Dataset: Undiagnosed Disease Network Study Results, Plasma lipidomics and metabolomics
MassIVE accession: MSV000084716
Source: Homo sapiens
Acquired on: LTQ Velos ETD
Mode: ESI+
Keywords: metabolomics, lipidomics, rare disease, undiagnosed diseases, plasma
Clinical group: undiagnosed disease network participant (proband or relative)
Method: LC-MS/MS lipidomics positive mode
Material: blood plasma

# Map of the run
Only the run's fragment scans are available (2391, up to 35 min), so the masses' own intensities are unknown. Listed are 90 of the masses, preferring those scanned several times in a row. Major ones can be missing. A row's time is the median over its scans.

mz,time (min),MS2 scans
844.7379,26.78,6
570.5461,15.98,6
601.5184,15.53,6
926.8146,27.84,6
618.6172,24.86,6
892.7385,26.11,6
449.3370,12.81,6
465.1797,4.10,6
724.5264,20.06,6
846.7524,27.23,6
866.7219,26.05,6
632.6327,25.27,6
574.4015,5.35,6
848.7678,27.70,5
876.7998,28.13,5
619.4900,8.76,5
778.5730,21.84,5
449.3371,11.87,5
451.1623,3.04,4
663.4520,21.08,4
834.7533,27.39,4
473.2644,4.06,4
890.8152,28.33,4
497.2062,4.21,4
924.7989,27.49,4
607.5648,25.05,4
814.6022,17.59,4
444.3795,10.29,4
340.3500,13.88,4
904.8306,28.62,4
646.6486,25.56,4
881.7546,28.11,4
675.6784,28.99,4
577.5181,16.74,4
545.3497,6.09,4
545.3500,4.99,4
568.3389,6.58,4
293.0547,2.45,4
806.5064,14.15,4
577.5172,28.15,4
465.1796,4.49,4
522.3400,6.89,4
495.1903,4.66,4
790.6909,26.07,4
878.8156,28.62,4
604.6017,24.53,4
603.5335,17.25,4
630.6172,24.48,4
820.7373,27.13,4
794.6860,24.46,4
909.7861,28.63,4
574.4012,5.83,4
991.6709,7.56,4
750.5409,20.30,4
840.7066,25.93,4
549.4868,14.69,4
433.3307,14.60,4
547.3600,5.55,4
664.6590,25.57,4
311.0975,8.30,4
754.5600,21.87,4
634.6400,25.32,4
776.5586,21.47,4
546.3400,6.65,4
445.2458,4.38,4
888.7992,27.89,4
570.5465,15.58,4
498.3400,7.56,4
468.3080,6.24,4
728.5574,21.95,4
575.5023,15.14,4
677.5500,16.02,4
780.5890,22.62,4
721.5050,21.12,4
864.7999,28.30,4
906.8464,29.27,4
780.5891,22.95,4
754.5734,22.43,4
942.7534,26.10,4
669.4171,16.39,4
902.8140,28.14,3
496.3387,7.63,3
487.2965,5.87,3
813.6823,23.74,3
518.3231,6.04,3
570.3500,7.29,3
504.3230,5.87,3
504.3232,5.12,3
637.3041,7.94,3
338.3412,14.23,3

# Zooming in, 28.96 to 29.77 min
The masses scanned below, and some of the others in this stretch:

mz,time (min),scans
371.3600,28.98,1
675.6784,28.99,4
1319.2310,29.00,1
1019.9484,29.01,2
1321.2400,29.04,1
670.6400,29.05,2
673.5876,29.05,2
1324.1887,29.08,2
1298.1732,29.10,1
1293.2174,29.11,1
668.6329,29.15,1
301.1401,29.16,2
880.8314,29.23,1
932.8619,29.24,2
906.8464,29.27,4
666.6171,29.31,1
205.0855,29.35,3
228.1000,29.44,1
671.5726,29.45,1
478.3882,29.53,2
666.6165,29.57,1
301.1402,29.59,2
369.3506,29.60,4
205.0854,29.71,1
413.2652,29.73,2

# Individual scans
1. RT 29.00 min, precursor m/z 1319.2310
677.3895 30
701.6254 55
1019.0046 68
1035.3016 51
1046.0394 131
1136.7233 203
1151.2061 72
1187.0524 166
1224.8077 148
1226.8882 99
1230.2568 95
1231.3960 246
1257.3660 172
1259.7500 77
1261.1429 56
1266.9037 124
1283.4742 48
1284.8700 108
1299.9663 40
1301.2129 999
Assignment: Ion formula C90H160NO4+; adduct and structure open. Another ion of the same compound would help confirm this.

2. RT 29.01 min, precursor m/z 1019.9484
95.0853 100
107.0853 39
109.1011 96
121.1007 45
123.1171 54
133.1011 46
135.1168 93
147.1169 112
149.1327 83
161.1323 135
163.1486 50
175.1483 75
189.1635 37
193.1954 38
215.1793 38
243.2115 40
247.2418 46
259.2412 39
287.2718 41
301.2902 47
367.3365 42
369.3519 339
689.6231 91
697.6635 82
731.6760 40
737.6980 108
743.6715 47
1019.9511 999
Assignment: Ion C72H123O2+, likely [M+H]+ of C72H122O2; structure open. This scan alone may not settle the call.
Peak assignments:
- 1019.9511: precursor
- 743.6715: C52H87O2+
- 737.6980: C54H89+
- 697.6635: C51H85+
- 689.6231: C48H81O2+
- 369.3519: C27H45+
- 367.3365: C27H43+
- 259.2412: C19H31+
- 247.2418: C18H31+
- 243.2115: C18H27+
- 215.1793: C16H23+
- 193.1954: C14H25+
- 189.1635: C14H21+
- 175.1483: C13H19+
- 163.1486: C12H19+
- 161.1323: C12H17+
- 149.1327: C11H17+
- 147.1169: C11H15+
- 135.1168: C10H15+
- 133.1011: C10H13+
- 123.1171: C9H15+
- 121.1007: C9H13+
- 109.1011: C8H13+
- 107.0853: C8H11+
- 95.0853: C7H11+
Possible structures for C72H122O2 [M+H]+ (probability):
- CC(C)CCCC(C)C1CCC2C3CC=C4CC(CCCCCCCCC=CCCCCCCCC(=O)OC5CCC6(C)C(=CCC7C6CCC6(C)C(C(C)CCCC(C)C)CCC76)C5)CCC4(C)C3CCC12C 25%
- not listed 75%

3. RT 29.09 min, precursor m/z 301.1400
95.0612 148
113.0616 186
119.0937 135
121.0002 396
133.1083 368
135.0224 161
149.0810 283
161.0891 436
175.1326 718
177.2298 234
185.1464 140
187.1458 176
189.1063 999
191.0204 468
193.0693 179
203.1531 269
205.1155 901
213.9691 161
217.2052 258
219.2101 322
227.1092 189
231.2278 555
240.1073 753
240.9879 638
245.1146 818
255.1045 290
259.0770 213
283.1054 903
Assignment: Best ion formula, uncertain: C16H22NaO4+. This scan alone may not settle the call. Some main peaks are unassigned, so the spectrum may be mixed.

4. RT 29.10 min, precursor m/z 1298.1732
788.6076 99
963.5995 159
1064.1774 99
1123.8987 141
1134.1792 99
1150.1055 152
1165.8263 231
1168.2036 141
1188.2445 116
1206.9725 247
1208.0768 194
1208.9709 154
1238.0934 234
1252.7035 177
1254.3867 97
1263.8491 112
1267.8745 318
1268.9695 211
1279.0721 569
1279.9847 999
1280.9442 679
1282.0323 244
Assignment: Best ion formula, uncertain: C90H153O4+. Another ion of the same compound would help confirm this.

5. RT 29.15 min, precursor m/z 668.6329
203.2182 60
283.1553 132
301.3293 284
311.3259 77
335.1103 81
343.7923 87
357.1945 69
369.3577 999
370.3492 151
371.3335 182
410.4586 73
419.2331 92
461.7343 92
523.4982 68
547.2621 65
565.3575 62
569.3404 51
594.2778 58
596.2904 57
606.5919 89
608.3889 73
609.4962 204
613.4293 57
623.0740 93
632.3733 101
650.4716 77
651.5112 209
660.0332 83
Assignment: Ion formula C45H82NO2+; adduct and structure open.

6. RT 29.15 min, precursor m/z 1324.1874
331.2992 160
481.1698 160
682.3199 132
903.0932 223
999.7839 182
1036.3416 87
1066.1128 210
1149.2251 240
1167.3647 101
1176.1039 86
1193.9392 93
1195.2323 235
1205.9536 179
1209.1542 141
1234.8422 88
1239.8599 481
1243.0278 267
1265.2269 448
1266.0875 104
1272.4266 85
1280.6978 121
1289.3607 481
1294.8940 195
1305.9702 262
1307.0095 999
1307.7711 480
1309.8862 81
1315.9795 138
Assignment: Ion formula C90H156NaO4+; adduct and structure open. Another ion of the same compound would help confirm this. Some main peaks are unassigned, so the spectrum may be mixed.

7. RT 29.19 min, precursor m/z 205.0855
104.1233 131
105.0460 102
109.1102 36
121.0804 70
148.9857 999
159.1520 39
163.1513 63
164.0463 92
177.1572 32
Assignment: Ion formula C12H13O3+; adduct and structure open. This scan alone may not settle the call. Some main peaks are unassigned, so the spectrum may be mixed.

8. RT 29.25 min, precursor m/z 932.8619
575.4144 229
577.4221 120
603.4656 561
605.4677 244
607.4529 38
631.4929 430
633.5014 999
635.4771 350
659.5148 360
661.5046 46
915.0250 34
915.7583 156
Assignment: Best ion formula, uncertain: C59H114NO6+. Some main peaks are unassigned, so the spectrum may be mixed.

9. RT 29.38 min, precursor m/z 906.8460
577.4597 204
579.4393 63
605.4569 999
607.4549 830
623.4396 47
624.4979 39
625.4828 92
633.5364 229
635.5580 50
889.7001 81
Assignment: Best ion formula, uncertain: C57H112NO6+. Some main peaks are unassigned, so the spectrum may be mixed.

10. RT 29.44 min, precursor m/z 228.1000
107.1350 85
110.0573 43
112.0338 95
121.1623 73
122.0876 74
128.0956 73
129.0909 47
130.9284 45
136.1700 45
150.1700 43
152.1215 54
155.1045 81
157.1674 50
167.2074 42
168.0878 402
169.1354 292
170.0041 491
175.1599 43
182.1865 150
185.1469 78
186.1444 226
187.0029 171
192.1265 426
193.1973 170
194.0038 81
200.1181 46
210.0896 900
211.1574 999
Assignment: Mass differences fit H2O to 210.0896.

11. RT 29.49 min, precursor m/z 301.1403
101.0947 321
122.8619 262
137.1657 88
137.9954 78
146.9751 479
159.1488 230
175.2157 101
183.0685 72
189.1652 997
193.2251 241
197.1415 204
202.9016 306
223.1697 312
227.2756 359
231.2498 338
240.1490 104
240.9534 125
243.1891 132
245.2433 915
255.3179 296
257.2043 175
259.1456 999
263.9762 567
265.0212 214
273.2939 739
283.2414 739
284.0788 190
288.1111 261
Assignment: Best ion formula, uncertain: C16H22NaO4+. This scan alone may not settle the call.

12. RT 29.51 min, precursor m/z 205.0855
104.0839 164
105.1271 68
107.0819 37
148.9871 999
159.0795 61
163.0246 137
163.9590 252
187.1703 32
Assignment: Best ion formula, uncertain: C12H13O3+. This scan alone may not settle the call. Some main peaks are unassigned, so the spectrum may be mixed.

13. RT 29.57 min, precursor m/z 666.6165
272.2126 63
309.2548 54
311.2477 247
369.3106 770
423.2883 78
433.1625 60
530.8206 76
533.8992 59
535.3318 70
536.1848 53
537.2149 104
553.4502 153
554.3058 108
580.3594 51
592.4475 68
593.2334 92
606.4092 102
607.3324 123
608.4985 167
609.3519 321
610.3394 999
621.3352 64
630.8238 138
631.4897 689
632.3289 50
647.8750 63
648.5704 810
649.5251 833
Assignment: Best ion formula, uncertain: C45H80NO2+. This scan alone may not settle the call. Some main peaks are unassigned, so the spectrum may be mixed.

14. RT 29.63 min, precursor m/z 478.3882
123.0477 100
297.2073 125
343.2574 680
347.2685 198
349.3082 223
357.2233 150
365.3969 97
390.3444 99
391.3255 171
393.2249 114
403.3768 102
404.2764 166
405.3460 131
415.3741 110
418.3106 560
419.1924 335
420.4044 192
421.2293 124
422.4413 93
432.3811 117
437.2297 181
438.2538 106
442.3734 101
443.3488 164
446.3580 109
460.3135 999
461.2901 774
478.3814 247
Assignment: Best ion formula, uncertain: C29H52NO4+. Some main peaks are unassigned, so the spectrum may be mixed.

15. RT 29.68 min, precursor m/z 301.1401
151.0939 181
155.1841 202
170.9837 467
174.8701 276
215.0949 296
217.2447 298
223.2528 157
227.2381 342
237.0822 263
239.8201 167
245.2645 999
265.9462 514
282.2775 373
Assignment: Best ion formula, uncertain: C16H22NaO4+. This scan alone may not settle the call.

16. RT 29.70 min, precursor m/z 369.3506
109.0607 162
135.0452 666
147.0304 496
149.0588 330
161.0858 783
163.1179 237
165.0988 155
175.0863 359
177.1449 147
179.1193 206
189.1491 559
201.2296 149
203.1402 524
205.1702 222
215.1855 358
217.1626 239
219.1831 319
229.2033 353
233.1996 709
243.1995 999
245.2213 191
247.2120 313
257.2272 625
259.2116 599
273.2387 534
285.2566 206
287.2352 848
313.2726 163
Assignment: Ion formula C27H45+; adduct and structure open. This scan alone may not settle the call. Some main peaks are unassigned, so the spectrum may be mixed.

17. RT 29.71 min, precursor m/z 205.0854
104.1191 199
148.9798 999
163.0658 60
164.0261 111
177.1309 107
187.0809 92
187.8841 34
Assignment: Ion formula C12H13O3+; adduct and structure open. This scan alone may not settle the call. Some main peaks are unassigned, so the spectrum may be mixed.

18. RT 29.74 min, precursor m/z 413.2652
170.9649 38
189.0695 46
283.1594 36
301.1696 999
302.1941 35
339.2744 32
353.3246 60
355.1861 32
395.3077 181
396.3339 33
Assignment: Best ion formula, uncertain: C24H38NaO4+. This scan alone may not settle the call. Some main peaks are unassigned, so the spectrum may be mixed.

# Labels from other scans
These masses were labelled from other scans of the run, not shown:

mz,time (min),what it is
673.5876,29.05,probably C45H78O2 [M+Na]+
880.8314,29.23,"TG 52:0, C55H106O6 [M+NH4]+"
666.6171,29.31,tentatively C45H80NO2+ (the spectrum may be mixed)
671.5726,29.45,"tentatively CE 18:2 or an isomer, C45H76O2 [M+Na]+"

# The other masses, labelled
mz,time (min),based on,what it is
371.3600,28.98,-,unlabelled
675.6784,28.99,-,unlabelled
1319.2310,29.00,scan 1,probably C90H160NO4+
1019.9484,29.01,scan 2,probably C72H122O2 [M+H]+
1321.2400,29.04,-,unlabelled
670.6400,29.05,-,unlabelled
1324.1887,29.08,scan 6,probably C90H156NaO4+ (the spectrum may be mixed)
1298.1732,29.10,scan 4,tentatively C90H153O4+
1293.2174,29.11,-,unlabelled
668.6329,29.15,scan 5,probably C45H82NO2+
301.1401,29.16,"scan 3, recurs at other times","tentatively C16H22NaO4+ (the spectrum may be mixed) (perhaps background, or a peak's tail)"
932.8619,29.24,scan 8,tentatively C59H114NO6+ (the spectrum may be mixed)
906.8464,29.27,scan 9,tentatively C57H112NO6+ (the spectrum may be mixed)
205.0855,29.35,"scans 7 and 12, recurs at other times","probably C12H13O3+ (the spectrum may be mixed) (perhaps background, or a peak's tail)"
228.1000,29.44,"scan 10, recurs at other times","unlabelled (perhaps background, or a peak's tail)"
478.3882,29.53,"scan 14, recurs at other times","tentatively C29H52NO4+ (the spectrum may be mixed) (perhaps background, or a peak's tail)"
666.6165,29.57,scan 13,tentatively C45H80NO2+ (the spectrum may be mixed)
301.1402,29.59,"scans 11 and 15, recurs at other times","tentatively C16H22NaO4+ (perhaps background, or a peak's tail)"
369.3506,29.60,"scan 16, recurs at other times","probably C27H45+ (the spectrum may be mixed) (perhaps background, or a peak's tail)"
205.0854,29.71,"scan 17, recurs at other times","probably C12H13O3+ (the spectrum may be mixed) (perhaps background, or a peak's tail)"
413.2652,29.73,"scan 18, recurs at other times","tentatively C24H38NaO4+ (the spectrum may be mixed) (perhaps background, or a peak's tail)"